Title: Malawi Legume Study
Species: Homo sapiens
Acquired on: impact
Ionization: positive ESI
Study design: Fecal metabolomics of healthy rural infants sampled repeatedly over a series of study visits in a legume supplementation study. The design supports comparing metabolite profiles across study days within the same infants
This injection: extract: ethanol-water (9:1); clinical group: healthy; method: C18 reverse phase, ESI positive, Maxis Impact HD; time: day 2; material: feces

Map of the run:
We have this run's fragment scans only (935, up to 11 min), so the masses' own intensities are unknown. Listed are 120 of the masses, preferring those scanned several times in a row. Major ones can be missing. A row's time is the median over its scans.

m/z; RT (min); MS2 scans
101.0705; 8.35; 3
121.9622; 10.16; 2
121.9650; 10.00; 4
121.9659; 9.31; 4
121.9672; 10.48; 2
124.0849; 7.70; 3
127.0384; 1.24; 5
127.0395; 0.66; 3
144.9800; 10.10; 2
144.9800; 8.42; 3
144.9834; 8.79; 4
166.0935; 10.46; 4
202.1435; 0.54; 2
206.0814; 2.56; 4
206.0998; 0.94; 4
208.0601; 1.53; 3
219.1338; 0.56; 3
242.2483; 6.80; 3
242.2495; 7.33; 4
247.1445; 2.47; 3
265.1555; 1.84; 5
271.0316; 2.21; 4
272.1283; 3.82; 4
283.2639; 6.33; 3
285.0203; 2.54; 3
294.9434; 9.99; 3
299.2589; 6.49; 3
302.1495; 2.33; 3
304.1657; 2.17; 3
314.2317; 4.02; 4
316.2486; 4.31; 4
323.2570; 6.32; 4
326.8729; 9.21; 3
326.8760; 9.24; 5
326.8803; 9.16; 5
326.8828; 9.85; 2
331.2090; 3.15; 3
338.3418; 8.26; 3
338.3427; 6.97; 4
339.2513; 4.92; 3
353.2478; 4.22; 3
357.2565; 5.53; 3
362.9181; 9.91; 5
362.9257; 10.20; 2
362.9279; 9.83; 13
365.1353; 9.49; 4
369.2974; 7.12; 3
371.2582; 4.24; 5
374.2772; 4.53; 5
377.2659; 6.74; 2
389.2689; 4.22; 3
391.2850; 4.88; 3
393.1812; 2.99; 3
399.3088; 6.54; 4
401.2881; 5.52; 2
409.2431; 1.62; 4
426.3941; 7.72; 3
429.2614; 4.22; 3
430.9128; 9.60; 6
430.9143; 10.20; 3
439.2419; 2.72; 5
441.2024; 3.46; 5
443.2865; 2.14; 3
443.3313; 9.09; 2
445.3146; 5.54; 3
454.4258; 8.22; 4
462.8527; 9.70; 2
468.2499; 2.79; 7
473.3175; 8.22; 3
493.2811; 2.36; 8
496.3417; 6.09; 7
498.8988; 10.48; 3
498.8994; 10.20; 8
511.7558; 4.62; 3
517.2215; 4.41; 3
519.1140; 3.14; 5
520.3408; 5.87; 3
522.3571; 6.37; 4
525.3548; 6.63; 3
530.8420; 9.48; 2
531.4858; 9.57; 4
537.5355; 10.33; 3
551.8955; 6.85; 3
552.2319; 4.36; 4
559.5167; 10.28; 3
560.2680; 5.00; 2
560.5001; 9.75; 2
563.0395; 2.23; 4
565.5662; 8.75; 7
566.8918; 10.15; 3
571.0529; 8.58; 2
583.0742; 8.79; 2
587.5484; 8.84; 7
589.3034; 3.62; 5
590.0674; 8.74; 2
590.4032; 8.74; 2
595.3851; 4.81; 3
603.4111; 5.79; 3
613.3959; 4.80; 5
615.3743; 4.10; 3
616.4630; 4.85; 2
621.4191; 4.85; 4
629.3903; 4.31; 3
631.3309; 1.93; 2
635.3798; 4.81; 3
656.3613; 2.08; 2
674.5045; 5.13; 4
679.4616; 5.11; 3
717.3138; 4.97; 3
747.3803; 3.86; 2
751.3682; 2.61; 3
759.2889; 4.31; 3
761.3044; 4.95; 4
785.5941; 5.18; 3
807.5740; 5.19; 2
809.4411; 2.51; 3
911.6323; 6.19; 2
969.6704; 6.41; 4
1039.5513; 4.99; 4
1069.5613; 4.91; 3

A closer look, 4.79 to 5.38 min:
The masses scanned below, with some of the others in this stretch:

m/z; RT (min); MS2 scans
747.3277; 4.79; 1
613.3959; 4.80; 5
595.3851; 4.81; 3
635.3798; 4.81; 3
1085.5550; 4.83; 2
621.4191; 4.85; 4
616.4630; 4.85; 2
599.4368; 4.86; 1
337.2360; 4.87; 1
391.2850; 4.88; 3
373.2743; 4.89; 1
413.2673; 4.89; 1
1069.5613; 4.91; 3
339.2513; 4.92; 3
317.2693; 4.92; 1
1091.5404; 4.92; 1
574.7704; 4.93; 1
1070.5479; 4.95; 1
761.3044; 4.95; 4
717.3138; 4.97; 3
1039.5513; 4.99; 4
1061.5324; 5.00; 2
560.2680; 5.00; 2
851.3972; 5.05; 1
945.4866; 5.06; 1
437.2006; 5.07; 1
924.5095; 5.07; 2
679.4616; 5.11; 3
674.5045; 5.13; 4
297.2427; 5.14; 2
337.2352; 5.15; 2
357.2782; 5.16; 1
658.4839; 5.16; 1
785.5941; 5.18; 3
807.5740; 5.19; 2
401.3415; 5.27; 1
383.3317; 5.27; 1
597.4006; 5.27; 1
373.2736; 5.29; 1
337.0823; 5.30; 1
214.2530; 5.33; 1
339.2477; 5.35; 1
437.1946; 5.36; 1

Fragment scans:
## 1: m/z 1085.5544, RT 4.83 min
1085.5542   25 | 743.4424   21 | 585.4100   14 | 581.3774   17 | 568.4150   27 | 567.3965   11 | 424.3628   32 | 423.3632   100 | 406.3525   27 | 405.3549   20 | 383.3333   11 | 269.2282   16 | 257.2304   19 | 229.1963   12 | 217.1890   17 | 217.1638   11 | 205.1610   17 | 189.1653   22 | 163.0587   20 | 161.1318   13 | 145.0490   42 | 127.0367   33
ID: Ion formula C54H85O22+; adduct and structure open.
Possible structures (probability):
  CC1=C(O)C(=O)CC(OC2CC(C)(C)CC3C4=CCC5C6(C)CCC(OC7OC(C(=O)O)C(O)C(O)C7OC7OC(CO)C(O)C(O)C7OC7OC(CO)C(O)C(O)C7O)C(C)(CO)C6CCC5(C)C4(C)CCC23C)O1 as [M+H]+ 0.33
  CC1OC(OC2C(OC3C(OC4CCC5(C)C(CCC6(C)C5CC=C5C7CC(C)(C)CCC7(C(=O)OC7OC(CO)C(O)C(O)C7O)CCC56C)C4(C)C)OC(C(=O)O)C(O)C3O)OC(CO)C(O)C2O)C(O)C(O)C1O as [M+H-H2O]+ 0.08
  CC1=C(O)C(=O)CC(OC23CCC(C)(C)CC2C2=CCC4C5(C)CCC(OC6OC(C(=O)O)C(O)C(O)C6OC6OC(CO)C(O)C(O)C6OC6OC(CO)C(O)C(O)C6O)C(C)(CO)C5CCC4(C)C2(C)CC3C)O1 as [M+H]+ 0.07
  Aesculioside IIj, CC=C(C)C(=O)OC1C(OC(C)=O)C2(CO)C(O)CC3(C)C(=CCC4C5(C)CCC(OC6OC(C(=O)O)C(O)C(OC7OC(CO)C(O)C7O)C6OC6OC(CO)C(O)C(O)C6O)C(C)(C)C5CCC43C)C2CC1(C)C as [M+H]+ 0.05
  Eryngiioside L, CC=C(C)C(=O)OC1C(OC(C)=O)C2(CO)C(O)CC3(C)C(=CCC4C5(C)CCC(OC6OC(C(=O)O)C(O)C(OC7OCC(O)C(O)C7O)C6OC6OC(CO)C(O)C(O)C6O)C(C)(C)C5CCC43C)C2CC1(C)C as [M+H]+ 0.04
  something else 0.43
Fragment ions:
  m/z 145.0490 C6H9O4+
  m/z 161.1318 C12H17+
  m/z 189.1653 C14H21+
  m/z 229.1963 C17H25+
  m/z 269.2282 C20H29+
  m/z 383.3333 C27H43O+
  m/z 423.3632 C30H47O+
  m/z 1085.5542 precursor

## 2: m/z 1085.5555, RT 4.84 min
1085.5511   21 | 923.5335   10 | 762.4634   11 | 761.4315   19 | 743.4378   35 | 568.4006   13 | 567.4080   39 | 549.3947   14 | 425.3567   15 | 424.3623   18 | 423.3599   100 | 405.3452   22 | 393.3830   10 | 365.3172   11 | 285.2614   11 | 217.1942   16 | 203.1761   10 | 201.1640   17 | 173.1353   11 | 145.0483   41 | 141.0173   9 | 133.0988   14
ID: Ion formula C54H85O22+; adduct and structure open.
Possible structures for C54H84O22 [M+H]+ (probability):
  CC1=C(O)C(=O)CC(OC2CC(C)(C)CC3C4=CCC5C6(C)CCC(OC7OC(C(=O)O)C(O)C(O)C7OC7OC(CO)C(O)C(O)C7OC7OC(CO)C(O)C(O)C7O)C(C)(CO)C6CCC5(C)C4(C)CCC23C)O1 0.31
  CC1=C(O)C(=O)CC(OC23CCC(C)(C)CC2C2=CCC4C5(C)CCC(OC6OC(C(=O)O)C(O)C(O)C6OC6OC(CO)C(O)C(O)C6OC6OC(CO)C(O)C(O)C6O)C(C)(CO)C5CCC4(C)C2(C)CC3C)O1 0.09
  Aesculioside IIj, CC=C(C)C(=O)OC1C(OC(C)=O)C2(CO)C(O)CC3(C)C(=CCC4C5(C)CCC(OC6OC(C(=O)O)C(O)C(OC7OC(CO)C(O)C7O)C6OC6OC(CO)C(O)C(O)C6O)C(C)(C)C5CCC43C)C2CC1(C)C 0.03
  something else 0.57
Fragment ions:
  m/z 141.0173 C6H5O4+
  m/z 145.0483 C6H9O4+
  m/z 201.1640 C15H21+
  m/z 217.1942 C16H25+
  m/z 423.3599 C30H47O+
  m/z 761.4315 C38H65O15+
  m/z 923.5335 C49H79O16+
  m/z 1085.5511 precursor

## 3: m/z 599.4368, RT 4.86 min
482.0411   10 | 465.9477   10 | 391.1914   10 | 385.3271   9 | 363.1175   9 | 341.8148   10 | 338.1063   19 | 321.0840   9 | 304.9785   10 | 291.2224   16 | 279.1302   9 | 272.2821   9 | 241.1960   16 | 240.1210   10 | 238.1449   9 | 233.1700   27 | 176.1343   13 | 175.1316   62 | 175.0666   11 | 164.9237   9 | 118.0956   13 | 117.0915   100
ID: Likely PPG (10), CC(O)COC(C)COC(C)COC(C)COC(C)COC(C)COC(C)COC(C)COC(C)COC(C)CO or a close isomer (C30H62O11, [M+H]+).
Possible structures for C30H62O11 [M+H]+ (probability):
  PPG (10), CC(O)COC(C)COC(C)COC(C)COC(C)COC(C)COC(C)COC(C)COC(C)COC(C)CO 0.43
  CC(O)COC(C)COC(C)COC(C)COC(C)COCC(C)OCC(C)OCC(C)OCC(C)OCC(C)O 0.19
  something else 0.38
Fragment ions:
  m/z 117.0915 C6H13O2+
  m/z 175.1316 C9H19O3+
  m/z 241.1960 C18H25+

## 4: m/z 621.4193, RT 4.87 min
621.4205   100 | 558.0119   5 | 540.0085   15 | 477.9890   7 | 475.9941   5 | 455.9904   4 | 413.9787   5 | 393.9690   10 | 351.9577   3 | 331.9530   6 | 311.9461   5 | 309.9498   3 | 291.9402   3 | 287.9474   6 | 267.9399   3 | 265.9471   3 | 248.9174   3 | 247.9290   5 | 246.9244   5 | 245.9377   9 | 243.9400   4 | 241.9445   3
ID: Elutes with scan 3, and together they fit one molecule, C30H62O11, as [M+H]+ there and [M+Na]+ here. That would make the ion C30H62NaO11+.

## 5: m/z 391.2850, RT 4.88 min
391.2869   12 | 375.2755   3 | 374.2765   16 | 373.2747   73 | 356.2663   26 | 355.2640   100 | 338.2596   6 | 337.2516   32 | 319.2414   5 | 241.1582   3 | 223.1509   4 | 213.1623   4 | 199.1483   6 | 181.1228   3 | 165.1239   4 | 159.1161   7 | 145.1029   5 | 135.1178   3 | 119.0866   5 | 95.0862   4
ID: Likely cholic acid, CC(CCC(=O)O)C1CCC2C3C(O)CC4CC(O)CCC4(C)C3CC(O)C12C or a close isomer (C24H40O5, [M+H-H2O]+). Likely class: Steroids and steroid derivatives.
Possible structures (probability):
  cholic acid, CC(CCC(=O)O)C1CCC2C3C(O)CC4CC(O)CCC4(C)C3CC(O)C12C as [M+H-H2O]+ 0.35
  CC(CCC(=O)O)C1CCC2C3CCC4CC(O)CCC4(C)C34OC4CC12C as [M+H]+ 0.04
  3beta-Hydroxy-11-oxo-5beta-cholan-24-oic Acid, CC(CCC(=O)O)C1CCC2C3CCC4CC(O)CCC4(C)C3C(=O)CC12C as [M+H]+ 0.04
  CC(CCC(=O)O)C1CCC2C3C(O)CC4CC(O)CCC4(C)C3C(O)CC12C as [M+H-H2O]+ 0.04
  3alpha,12alpha,15alpha-Trihydroxy-5beta-cholan-24-oic Acid, CC(CCC(=O)O)C1CC(O)C2C3CCC4CC(O)CCC4(C)C3CC(O)C12C as [M+H-H2O]+ 0.04
  something else 0.49
Fragment ions:
  m/z 119.0866 C9H11+
  m/z 159.1161 C12H15+
  m/z 199.1483 C15H19+
  m/z 213.1623 C16H21+
  m/z 319.2414 C24H31+
  m/z 337.2516 C24H33O+
  m/z 355.2640 C24H35O2+
  m/z 373.2747 C24H37O3+
  m/z 391.2869 precursor

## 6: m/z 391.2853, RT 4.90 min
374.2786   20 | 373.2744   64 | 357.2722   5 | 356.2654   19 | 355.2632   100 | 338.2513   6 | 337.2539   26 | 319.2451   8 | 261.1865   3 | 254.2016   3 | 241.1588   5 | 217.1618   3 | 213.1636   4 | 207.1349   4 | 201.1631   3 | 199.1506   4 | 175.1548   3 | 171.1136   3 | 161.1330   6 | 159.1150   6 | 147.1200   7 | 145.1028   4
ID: Likely cholic acid, CC(CCC(=O)O)C1CCC2C3C(O)CC4CC(O)CCC4(C)C3CC(O)C12C or a close isomer (C24H40O5, [M+H-H2O]+). Likely class: Steroids and steroid derivatives.
Possible structures (probability):
  cholic acid, CC(CCC(=O)O)C1CCC2C3C(O)CC4CC(O)CCC4(C)C3CC(O)C12C as [M+H-H2O]+ 0.35
  CC(CCC(=O)O)C1CCC2C3CCC4CC(O)CCC4(C)C34OC4CC12C as [M+H]+ 0.04
  3beta-Hydroxy-11-oxo-5beta-cholan-24-oic Acid, CC(CCC(=O)O)C1CCC2C3CCC4CC(O)CCC4(C)C3C(=O)CC12C as [M+H]+ 0.04
  CC(CCC(=O)O)C1CCC2C3C(O)CC4CC(O)CCC4(C)C3C(O)CC12C as [M+H-H2O]+ 0.04
  3alpha,12alpha,15alpha-Trihydroxy-5beta-cholan-24-oic Acid, CC(CCC(=O)O)C1CC(O)C2C3CCC4CC(O)CCC4(C)C3CC(O)C12C as [M+H-H2O]+ 0.04
  something else 0.49
Fragment ions:
  m/z 161.1330 C12H17+
  m/z 337.2539 C24H33O+
  m/z 355.2632 C24H35O2+
  m/z 373.2744 C24H37O3+

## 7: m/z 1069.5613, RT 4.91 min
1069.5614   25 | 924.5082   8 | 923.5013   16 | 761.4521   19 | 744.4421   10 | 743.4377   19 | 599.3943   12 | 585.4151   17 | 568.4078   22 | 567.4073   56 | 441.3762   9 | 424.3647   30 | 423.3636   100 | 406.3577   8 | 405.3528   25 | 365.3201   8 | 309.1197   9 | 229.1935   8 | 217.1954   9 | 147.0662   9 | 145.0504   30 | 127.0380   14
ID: [M+H]+ of C54H84O21; a weak lead is Soyasaponin bg, CC1=C(O)C(=O)CC(OC2CC(C)(C)CC3C4=CCC5C6(C)CCC(OC7OC(C(=O)O)C(O)C(O)C7OC7OC(CO)C(O)C(O)C7OC7OC(C)C(O)C(O)C7O)C(C)(CO)C6CCC5(C)C4(C)CCC23C)O1 or something close to it.
Fragment ions:
  m/z 127.0380 C6H7O3+
  m/z 145.0504 C6H9O4+
  m/z 147.0662 C6H11O4+
  m/z 217.1954 C16H25+
  m/z 229.1935 C17H25+
  m/z 309.1197 C12H21O9+
  m/z 365.3201 C27H41+
  m/z 405.3528 C30H45+
  m/z 423.3636 C30H47O+
  m/z 441.3762 C30H49O2+
  m/z 599.3943 C36H55O7+
  m/z 923.5013 C48H75O17+
  m/z 1069.5614 precursor

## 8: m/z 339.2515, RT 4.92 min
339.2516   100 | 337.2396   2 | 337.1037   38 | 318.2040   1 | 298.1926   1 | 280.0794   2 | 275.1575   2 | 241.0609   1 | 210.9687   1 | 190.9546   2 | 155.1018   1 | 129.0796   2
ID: Best ion formula, uncertain: C18H36NaO4+. This scan alone may not settle the call.

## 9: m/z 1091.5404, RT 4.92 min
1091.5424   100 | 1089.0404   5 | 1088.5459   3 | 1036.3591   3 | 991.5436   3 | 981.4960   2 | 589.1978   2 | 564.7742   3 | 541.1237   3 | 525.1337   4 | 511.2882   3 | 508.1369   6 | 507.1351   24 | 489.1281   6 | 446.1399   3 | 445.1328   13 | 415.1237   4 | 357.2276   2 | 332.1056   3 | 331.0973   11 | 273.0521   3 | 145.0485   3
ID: Elutes with scan 7, and the two masses fit one molecule, C54H84O21, as [M+H]+ there and [M+Na]+ here. Likely Soyasaponin bg, CC1=C(O)C(=O)CC(OC2CC(C)(C)CC3C4=CCC5C6(C)CCC(OC7OC(C(=O)O)C(O)C(O)C7OC7OC(CO)C(O)C(O)C7OC7OC(C)C(O)C(O)C7O)C(C)(CO)C6CCC5(C)C4(C)CCC23C)O1 or a close isomer (C54H84O21, [M+Na]+). Likely class: Prenol lipids.
Fragment ions:
  m/z 273.0521 C16H10NaO3+
  m/z 331.0973 C21H15O4+
  m/z 981.4960 C48H78NaO19+
  m/z 1091.5424 precursor

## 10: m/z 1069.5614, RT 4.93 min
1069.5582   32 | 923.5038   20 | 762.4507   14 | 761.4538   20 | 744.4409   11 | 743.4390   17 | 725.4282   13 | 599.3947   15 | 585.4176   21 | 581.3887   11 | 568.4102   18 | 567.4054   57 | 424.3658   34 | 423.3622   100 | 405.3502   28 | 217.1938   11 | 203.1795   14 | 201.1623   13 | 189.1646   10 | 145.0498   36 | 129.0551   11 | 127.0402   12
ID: Elutes with scan 9, and the two masses fit one molecule, C54H84O21, as [M+Na]+ there and [M+H]+ here. [M+H]+ of C54H84O21; a weak lead is Soyasaponin bg, CC1=C(O)C(=O)CC(OC2CC(C)(C)CC3C4=CCC5C6(C)CCC(OC7OC(C(=O)O)C(O)C(O)C7OC7OC(CO)C(O)C(O)C7OC7OC(C)C(O)C(O)C7O)C(C)(CO)C6CCC5(C)C4(C)CCC23C)O1 or something close to it.
Fragment ions:
  m/z 127.0402 C6H7O3+
  m/z 129.0551 C6H9O3+
  m/z 145.0498 C6H9O4+
  m/z 189.1646 C14H21+
  m/z 201.1623 C15H21+
  m/z 203.1795 C15H23+
  m/z 217.1938 C16H25+
  m/z 405.3502 C30H45+
  m/z 423.3622 C30H47O+
  m/z 599.3947 C36H55O7+
  m/z 761.4538 C35H69O17+
  m/z 923.5038 C48H75O17+
  m/z 1069.5582 precursor

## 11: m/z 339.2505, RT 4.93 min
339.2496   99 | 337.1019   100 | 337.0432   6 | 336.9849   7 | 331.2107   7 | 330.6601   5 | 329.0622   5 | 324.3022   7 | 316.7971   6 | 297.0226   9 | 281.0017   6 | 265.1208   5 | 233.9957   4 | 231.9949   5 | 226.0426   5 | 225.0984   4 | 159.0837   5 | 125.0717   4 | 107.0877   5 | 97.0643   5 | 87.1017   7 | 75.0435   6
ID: Best ion formula, uncertain: C18H36NaO4+. This scan alone may not settle the call.

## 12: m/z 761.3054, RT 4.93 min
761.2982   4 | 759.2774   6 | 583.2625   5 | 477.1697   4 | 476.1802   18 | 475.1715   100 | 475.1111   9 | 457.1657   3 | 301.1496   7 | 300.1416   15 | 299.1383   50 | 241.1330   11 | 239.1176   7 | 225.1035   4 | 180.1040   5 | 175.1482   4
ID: Likely formula C39H44N4O12 ([M+H]+, ion C39H45N4O12+).
Possible structures for C39H44N4O12 [M+H]+ (probability):
  Bilirubin glucuronide, C=CC1=C(C)C(=Cc2[nH]c(Cc3[nH]c(C=C4NC(=O)C(C)=C4C=C)c(C)c3CCC(=O)O)c(CCC(=O)OC3OC(C(=O)O)C(O)C(O)C3O)c2C)NC1=O 0.22
  mono(glucosyluronic acid)bilirubin, C=CC1=C(C)C(=Cc2[nH]c(Cc3[nH]c(C=C4NC(=O)C(C)=C4C=C)c(C)c3CCC(=O)OC3OC(C(=O)O)C(O)C(O)C3O)c(CCC(=O)O)c2C)NC1=O 0.13
  C=CC1=C(C)C(=Cc2[nH]c(Cc3[nH]c(C=C4NC(=O)C(C)=C4C=C)c(C)c3CCC(=O)O)c(CCC(=O)OC3C(O)OC(C(=O)O)C(O)C3O)c2C)NC1=O 0.12
  C=CC1=C(C)C(=Cc2[nH]c(Cc3[nH]c(C=C4NC(=O)C(C)=C4C=C)c(C)c3CCC(=O)OC3C(O)C(O)OC(C(=O)O)C3O)c(CCC(=O)O)c2C)NC1=O 0.04
  C=CC1=C(C)C(=Cc2[nH]c(Cc3[nH]c(C=C4NC(=O)C(C)=C4C=C)c(C)c3CCC(=O)O)c(CCC(=O)OC3C(O)C(O)OC(C(=O)O)C3O)c2C)NC1=O 0.03
  something else 0.46
Fragment ions:
  m/z 175.1482 C13H19+
  m/z 239.1176 C15H15N2O+
  m/z 241.1330 C15H17N2O+
  m/z 299.1383 C17H19N2O3+
  m/z 761.2982 precursor

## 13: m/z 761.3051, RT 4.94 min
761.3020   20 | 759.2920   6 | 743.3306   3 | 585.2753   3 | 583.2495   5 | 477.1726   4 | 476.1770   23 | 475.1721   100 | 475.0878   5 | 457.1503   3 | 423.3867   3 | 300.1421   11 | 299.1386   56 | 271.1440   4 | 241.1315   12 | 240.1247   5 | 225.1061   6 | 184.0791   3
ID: Likely formula C39H44N4O12 ([M+H]+, ion C39H45N4O12+).
Possible structures for C39H44N4O12 [M+H]+ (probability):
  Bilirubin glucuronide, C=CC1=C(C)C(=Cc2[nH]c(Cc3[nH]c(C=C4NC(=O)C(C)=C4C=C)c(C)c3CCC(=O)O)c(CCC(=O)OC3OC(C(=O)O)C(O)C(O)C3O)c2C)NC1=O 0.22
  mono(glucosyluronic acid)bilirubin, C=CC1=C(C)C(=Cc2[nH]c(Cc3[nH]c(C=C4NC(=O)C(C)=C4C=C)c(C)c3CCC(=O)OC3OC(C(=O)O)C(O)C(O)C3O)c(CCC(=O)O)c2C)NC1=O 0.13
  C=CC1=C(C)C(=Cc2[nH]c(Cc3[nH]c(C=C4NC(=O)C(C)=C4C=C)c(C)c3CCC(=O)O)c(CCC(=O)OC3C(O)OC(C(=O)O)C(O)C3O)c2C)NC1=O 0.12
  C=CC1=C(C)C(=Cc2[nH]c(Cc3[nH]c(C=C4NC(=O)C(C)=C4C=C)c(C)c3CCC(=O)OC3C(O)C(O)OC(C(=O)O)C3O)c(CCC(=O)O)c2C)NC1=O 0.04
  C=CC1=C(C)C(=Cc2[nH]c(Cc3[nH]c(C=C4NC(=O)C(C)=C4C=C)c(C)c3CCC(=O)O)c(CCC(=O)OC3C(O)C(O)OC(C(=O)O)C3O)c2C)NC1=O 0.03
  something else 0.46
Fragment ions:
  m/z 240.1247 C12H18NO4+
  m/z 299.1386 C17H19N2O3+
  m/z 761.3020 precursor

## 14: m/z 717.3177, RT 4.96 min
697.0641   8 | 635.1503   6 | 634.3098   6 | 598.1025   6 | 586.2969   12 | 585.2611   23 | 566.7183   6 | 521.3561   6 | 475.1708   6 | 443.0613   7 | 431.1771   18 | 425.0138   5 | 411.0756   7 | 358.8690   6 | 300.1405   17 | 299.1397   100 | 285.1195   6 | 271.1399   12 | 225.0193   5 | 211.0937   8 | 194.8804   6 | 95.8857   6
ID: Best ion formula, uncertain: C38H45N4O10+. This scan alone may not settle the call.
Possible structures for C38H44N4O10 [M+H]+ (probability):
  C=CC1=C(C)C(=Cc2[nH]c(Cc3[nH]c(C=C4NC(=O)C(C)=C4C=C)c(C)c3CCC(=O)O)c(CCC(=O)OC3OCC(O)C(O)C3O)c2C)NC1=O 0.25
  C=CC1=C(C)C(=Cc2[nH]c(Cc3[nH]c(C=C4NC(=O)C(C)=C4C=C)c(C)c3CCC(=O)O)c(CCC(=O)OC3C(O)OCC(O)C3O)c2C)NC1=O (in silico) 0.03
  something else 0.72
Fragment ions:
  m/z 211.0937 C6H15N2O6+
  m/z 299.1397 C17H19N2O3+
  m/z 475.1708 C23H27N2O9+
  m/z 585.2611 C34H37N2O7+
  m/z 634.3098 C35H44N3O8+

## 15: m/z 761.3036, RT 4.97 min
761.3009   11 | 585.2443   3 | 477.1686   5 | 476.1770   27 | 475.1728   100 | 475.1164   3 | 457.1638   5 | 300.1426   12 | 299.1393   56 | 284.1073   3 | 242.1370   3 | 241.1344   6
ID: Likely formula C39H44N4O12 ([M+H]+, ion C39H45N4O12+).
Possible structures for C39H44N4O12 [M+H]+ (probability):
  Bilirubin glucuronide, C=CC1=C(C)C(=Cc2[nH]c(Cc3[nH]c(C=C4NC(=O)C(C)=C4C=C)c(C)c3CCC(=O)O)c(CCC(=O)OC3OC(C(=O)O)C(O)C(O)C3O)c2C)NC1=O 0.22
  mono(glucosyluronic acid)bilirubin, C=CC1=C(C)C(=Cc2[nH]c(Cc3[nH]c(C=C4NC(=O)C(C)=C4C=C)c(C)c3CCC(=O)OC3OC(C(=O)O)C(O)C(O)C3O)c(CCC(=O)O)c2C)NC1=O 0.13
  C=CC1=C(C)C(=Cc2[nH]c(Cc3[nH]c(C=C4NC(=O)C(C)=C4C=C)c(C)c3CCC(=O)O)c(CCC(=O)OC3C(O)OC(C(=O)O)C(O)C3O)c2C)NC1=O 0.12
  C=CC1=C(C)C(=Cc2[nH]c(Cc3[nH]c(C=C4NC(=O)C(C)=C4C=C)c(C)c3CCC(=O)OC3C(O)C(O)OC(C(=O)O)C3O)c(CCC(=O)O)c2C)NC1=O 0.04
  C=CC1=C(C)C(=Cc2[nH]c(Cc3[nH]c(C=C4NC(=O)C(C)=C4C=C)c(C)c3CCC(=O)O)c(CCC(=O)OC3C(O)C(O)OC(C(=O)O)C3O)c2C)NC1=O 0.03
  something else 0.46
Fragment ions:
  m/z 241.1344 C15H17N2O+
  m/z 299.1393 C17H19N2O3+
  m/z 761.3009 precursor

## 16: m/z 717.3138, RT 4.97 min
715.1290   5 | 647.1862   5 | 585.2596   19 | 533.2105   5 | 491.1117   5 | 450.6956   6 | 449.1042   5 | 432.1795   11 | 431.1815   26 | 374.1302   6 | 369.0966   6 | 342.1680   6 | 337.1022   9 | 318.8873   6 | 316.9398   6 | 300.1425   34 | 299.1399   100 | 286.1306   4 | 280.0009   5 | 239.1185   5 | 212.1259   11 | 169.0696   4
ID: Best ion formula, uncertain: C38H45N4O10+. This scan alone may not settle the call.
Possible structures for C38H44N4O10 [M+H]+ (probability):
  C=CC1=C(C)C(=Cc2[nH]c(Cc3[nH]c(C=C4NC(=O)C(C)=C4C=C)c(C)c3CCC(=O)O)c(CCC(=O)OC3OCC(O)C(O)C3O)c2C)NC1=O 0.25
  something else 0.75
Fragment ions:
  m/z 212.1259 C6H18N3O5+
  m/z 239.1185 C15H15N2O+
  m/z 286.1306 C13H20NO6+
  m/z 299.1399 C17H19N2O3+
  m/z 374.1302 C25H16N3O+
  m/z 431.1815 C22H27N2O7+
  m/z 491.1117 C25H19N2O9+
  m/z 533.2105 C26H33N2O10+

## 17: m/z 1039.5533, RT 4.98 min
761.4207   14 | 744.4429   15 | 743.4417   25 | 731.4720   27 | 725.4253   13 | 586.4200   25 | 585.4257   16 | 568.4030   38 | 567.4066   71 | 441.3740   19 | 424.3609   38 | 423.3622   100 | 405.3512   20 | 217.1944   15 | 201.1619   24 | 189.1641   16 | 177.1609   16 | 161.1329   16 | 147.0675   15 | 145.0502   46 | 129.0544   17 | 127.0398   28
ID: Likely 3-Rha(1-2)Ara(1-2)GluA-22-DDMP Soyasaponenol B (NMR), CC1=C(O)C(=O)CC(OC2CC(C)(C)CC3C4=CCC5C6(C)CCC(OC7OC(C(=O)O)C(O)C(O)C7OC7OCC(O)C(O)C7OC7OC(C)C(O)C(O)C7O)C(C)(CO)C6CCC5(C)C4(C)CCC23C)O1 or a close isomer (C53H82O20, [M+H]+).
Fragment ions:
  m/z 127.0398 C6H7O3+
  m/z 129.0544 C6H9O3+
  m/z 145.0502 C6H9O4+
  m/z 161.1329 C12H17+
  m/z 189.1641 C14H21+
  m/z 217.1944 C16H25+
  m/z 405.3512 C30H45+
  m/z 423.3622 C30H47O+
  m/z 441.3740 C30H49O2+
  m/z 585.4257 C29H61O11+
  m/z 725.4253 C42H61O10+
  m/z 731.4720 C42H67O10+
  m/z 761.4207 C34H65O18+

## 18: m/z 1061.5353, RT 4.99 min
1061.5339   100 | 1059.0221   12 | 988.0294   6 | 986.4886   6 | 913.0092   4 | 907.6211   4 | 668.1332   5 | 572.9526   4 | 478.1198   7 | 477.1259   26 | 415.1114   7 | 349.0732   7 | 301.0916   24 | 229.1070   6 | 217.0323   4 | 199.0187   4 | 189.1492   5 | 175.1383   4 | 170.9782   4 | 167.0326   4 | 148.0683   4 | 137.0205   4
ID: Elutes with scan 17, and the two masses fit one molecule, C53H82O20, as [M+H]+ there and [M+Na]+ here. That would make the ion C53H82NaO20+.
Possible structures for C53H82O20 [M+Na]+ (probability):
  3-Rha(1-2)Ara(1-2)GluA-22-DDMP Soyasaponenol B (NMR), CC1=C(O)C(=O)CC(OC2CC(C)(C)CC3C4=CCC5C6(C)CCC(OC7OC(C(=O)O)C(O)C(O)C7OC7OCC(O)C(O)C7OC7OC(C)C(O)C(O)C7O)C(C)(CO)C6CCC5(C)C4(C)CCC23C)O1 0.18
  something else 0.82
Fragment ions:
  m/z 137.0205 C5H6NaO3+
  m/z 167.0326 C6H8NaO4+
  m/z 189.1492 C10H21O3+
  m/z 217.0323 C6H10NaO7+
  m/z 229.1070 C11H17O5+
  m/z 1061.5339 precursor

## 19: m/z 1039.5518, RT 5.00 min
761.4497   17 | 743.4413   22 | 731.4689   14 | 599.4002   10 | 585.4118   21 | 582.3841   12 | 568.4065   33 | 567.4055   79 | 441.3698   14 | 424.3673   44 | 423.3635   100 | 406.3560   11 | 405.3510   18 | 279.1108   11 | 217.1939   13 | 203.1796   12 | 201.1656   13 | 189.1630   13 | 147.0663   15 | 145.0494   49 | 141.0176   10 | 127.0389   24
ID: Likely 3-Rha(1-2)Ara(1-2)GluA-22-DDMP Soyasaponenol B (NMR), CC1=C(O)C(=O)CC(OC2CC(C)(C)CC3C4=CCC5C6(C)CCC(OC7OC(C(=O)O)C(O)C(O)C7OC7OCC(O)C(O)C7OC7OC(C)C(O)C(O)C7O)C(C)(CO)C6CCC5(C)C4(C)CCC23C)O1 or a close isomer (C53H82O20, [M+H]+). Likely class: Organooxygen compounds.
Fragment ions:
  m/z 127.0389 C6H7O3+
  m/z 141.0176 C6H5O4+
  m/z 145.0494 C6H9O4+
  m/z 147.0663 C6H11O4+
  m/z 189.1630 C14H21+
  m/z 203.1796 C15H23+
  m/z 217.1939 C16H25+
  m/z 405.3510 C30H45+
  m/z 423.3635 C30H47O+
  m/z 441.3698 C30H49O2+
  m/z 585.4118 C36H57O6+
  m/z 599.4002 C29H59O12+
  m/z 731.4689 C42H67O10+

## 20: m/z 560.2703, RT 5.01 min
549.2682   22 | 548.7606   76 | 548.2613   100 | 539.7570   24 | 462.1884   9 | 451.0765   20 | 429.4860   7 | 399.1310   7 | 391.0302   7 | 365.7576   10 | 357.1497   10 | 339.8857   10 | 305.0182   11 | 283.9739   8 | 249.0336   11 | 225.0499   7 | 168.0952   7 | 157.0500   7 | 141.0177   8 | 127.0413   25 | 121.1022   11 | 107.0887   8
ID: Best ion formula, uncertain: C26H42NO12+. Some main peaks are unassigned, so the spectrum may be mixed.

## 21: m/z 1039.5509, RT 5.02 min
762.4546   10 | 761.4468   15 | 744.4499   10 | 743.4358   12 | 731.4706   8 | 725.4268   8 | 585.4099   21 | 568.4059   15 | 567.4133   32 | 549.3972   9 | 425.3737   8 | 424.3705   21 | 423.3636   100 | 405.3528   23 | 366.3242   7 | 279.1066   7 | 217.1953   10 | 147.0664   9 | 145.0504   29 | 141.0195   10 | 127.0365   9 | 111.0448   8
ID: Likely 3-Rha(1-2)Ara(1-2)GluA-22-DDMP Soyasaponenol B (NMR), CC1=C(O)C(=O)CC(OC2CC(C)(C)CC3C4=CCC5C6(C)CCC(OC7OC(C(=O)O)C(O)C(O)C7OC7OCC(O)C(O)C7OC7OC(C)C(O)C(O)C7O)C(C)(CO)C6CCC5(C)C4(C)CCC23C)O1 or a close isomer (C53H82O20, [M+H]+).
Fragment ions:
  m/z 111.0448 C6H7O2+
  m/z 141.0195 C6H5O4+
  m/z 145.0504 C6H9O4+
  m/z 147.0664 C6H11O4+
  m/z 217.1953 C16H25+
  m/z 279.1066 C11H19O8+
  m/z 405.3528 C30H45+
  m/z 423.3636 C30H47O+
  m/z 731.4706 C42H67O10+
  m/z 743.4358 C42H63O11+
  m/z 761.4468 C42H65O12+

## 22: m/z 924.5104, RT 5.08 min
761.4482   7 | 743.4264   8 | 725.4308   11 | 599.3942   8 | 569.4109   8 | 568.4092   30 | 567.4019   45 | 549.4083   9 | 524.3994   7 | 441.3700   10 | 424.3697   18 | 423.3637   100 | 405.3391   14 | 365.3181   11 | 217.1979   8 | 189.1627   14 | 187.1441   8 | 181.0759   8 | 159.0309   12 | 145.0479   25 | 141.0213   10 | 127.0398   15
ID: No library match. No confident formula.

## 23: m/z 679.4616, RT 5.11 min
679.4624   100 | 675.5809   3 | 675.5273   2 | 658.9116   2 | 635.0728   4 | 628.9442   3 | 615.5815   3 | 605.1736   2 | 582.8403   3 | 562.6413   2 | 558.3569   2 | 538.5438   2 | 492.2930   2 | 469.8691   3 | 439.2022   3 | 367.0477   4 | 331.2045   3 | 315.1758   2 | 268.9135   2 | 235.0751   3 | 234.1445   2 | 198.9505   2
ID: Best ion formula, uncertain: C33H68NaO12+. Another ion of the same compound would help confirm this.

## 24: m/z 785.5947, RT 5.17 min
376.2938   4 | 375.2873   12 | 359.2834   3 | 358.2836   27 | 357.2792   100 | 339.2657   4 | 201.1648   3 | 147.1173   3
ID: Ion formula C48H81O8+; adduct and structure open.
Fragment ions:
  m/z 357.2792 C24H37O2+
  m/z 375.2873 C24H39O3+

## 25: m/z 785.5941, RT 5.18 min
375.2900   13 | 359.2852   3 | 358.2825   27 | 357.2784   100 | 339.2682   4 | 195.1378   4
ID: Ion formula C48H81O8+; adduct and structure open.
Fragment ions:
  m/z 357.2784 C24H37O2+
  m/z 375.2900 C24H39O3+

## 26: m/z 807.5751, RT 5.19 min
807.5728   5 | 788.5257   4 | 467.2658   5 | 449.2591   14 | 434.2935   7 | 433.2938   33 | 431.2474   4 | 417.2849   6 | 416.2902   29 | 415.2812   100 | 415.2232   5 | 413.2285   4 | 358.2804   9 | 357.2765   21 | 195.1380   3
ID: Ion formula C48H80NaO8+; adduct and structure open.
Fragment ions:
  m/z 467.2658 C25H39O8+
  m/z 807.5728 precursor

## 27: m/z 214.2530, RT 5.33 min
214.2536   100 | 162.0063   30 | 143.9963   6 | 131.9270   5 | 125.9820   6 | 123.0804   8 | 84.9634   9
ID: Ion formula C14H32N+; adduct and structure open.

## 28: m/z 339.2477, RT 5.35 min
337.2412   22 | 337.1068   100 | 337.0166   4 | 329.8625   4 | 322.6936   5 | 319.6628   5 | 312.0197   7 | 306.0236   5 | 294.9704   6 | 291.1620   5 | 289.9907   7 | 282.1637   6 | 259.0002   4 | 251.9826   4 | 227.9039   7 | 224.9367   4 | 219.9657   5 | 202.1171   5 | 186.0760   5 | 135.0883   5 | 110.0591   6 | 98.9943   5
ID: Best ion formula, uncertain: C18H36NaO4+. This scan alone may not settle the call. Some main peaks are unassigned, so the spectrum may be mixed.

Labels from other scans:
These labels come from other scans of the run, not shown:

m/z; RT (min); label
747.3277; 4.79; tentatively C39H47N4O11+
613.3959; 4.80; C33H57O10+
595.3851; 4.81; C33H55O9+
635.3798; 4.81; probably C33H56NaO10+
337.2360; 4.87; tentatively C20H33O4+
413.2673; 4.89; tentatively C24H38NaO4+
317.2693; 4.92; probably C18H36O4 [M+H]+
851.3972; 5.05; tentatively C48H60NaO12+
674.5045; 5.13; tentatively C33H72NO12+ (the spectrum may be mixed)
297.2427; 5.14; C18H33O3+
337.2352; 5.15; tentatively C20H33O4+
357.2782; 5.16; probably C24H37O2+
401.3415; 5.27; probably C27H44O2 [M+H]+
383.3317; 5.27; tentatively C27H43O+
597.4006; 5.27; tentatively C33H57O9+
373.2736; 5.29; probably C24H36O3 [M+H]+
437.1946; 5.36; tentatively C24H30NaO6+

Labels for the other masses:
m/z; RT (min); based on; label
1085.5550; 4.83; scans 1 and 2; C54H85O22+
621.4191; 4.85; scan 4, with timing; probably [M+Na]+ of the molecule that gives 599.4368 (likely PPG (10) or an isomer), usually a lab contaminant
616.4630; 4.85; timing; probably [M+NH4]+ of the molecule that gives 599.4368 (likely PPG (10) or an isomer), usually a lab contaminant
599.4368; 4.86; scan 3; likely PPG (10) or an isomer, C30H62O11 [M+H]+, usually a lab contaminant
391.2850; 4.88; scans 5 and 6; likely cholic acid or an isomer, C24H40O5 [M+H-H2O]+
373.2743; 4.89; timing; probably [M+H-2H2O]+ of the molecule that gives 391.2850 (likely cholic acid or an isomer)
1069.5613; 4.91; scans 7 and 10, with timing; probably [M+H]+ of the molecule that gives 1091.5404 (likely Soyasaponin bg or an isomer)
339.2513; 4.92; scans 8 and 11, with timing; probably [M+Na]+ of the molecule that gives 317.2693 (C18H36O4)
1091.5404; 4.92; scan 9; likely Soyasaponin bg or an isomer, C54H84O21 [M+Na]+
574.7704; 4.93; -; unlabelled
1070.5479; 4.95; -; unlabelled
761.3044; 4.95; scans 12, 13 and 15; probably C39H44N4O12 [M+H]+
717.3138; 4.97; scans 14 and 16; tentatively C38H45N4O10+
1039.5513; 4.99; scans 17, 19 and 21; likely 3-Rha(1-2)Ara(1-2)GluA-22-DDMP Soyasaponenol B (NMR) or an isomer, C53H82O20 [M+H]+
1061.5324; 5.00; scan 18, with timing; probably [M+Na]+ of the molecule that gives 1039.5513 (C53H82O20)
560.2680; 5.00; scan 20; tentatively C26H42NO12+ (the spectrum may be mixed)
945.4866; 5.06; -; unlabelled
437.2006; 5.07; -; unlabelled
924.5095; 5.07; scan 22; unlabelled
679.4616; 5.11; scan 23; tentatively C33H68NaO12+
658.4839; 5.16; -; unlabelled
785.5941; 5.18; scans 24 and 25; C48H81O8+
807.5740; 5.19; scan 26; C48H80NaO8+
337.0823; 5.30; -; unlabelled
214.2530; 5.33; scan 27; probably C14H32N+
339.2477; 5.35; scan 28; tentatively C18H36NaO4+ (the spectrum may be mixed)

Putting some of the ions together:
- At 4.86 min, 3 masses probably come from one molecule, likely PPG (10) or an isomer (C30H62O11), usually a lab contaminant: 599.4368 [M+H]+, 621.4191 [M+Na]+ and 616.4630 [M+NH4]+.
- At 4.88 min, 2 masses probably come from one molecule, likely cholic acid or an isomer (C24H40O5): 391.2850 [M+H-H2O]+ and 373.2743 [M+H-2H2O]+.
- At 4.92 min, 2 masses probably come from one molecule, C18H36O4: 317.2693 [M+H]+ and 339.2513 [M+Na]+.
- At 4.92 min, 2 masses probably come from one molecule, likely Soyasaponin bg or an isomer (C54H84O21): 1091.5404 [M+Na]+ and 1069.5613 [M+H]+.
- At 4.99 min, 2 masses probably come from one molecule, likely 3-Rha(1-2)Ara(1-2)GluA-22-DDMP Soyasaponenol B (NMR) or an isomer (C53H82O20): 1039.5513 [M+H]+ and 1061.5324 [M+Na]+.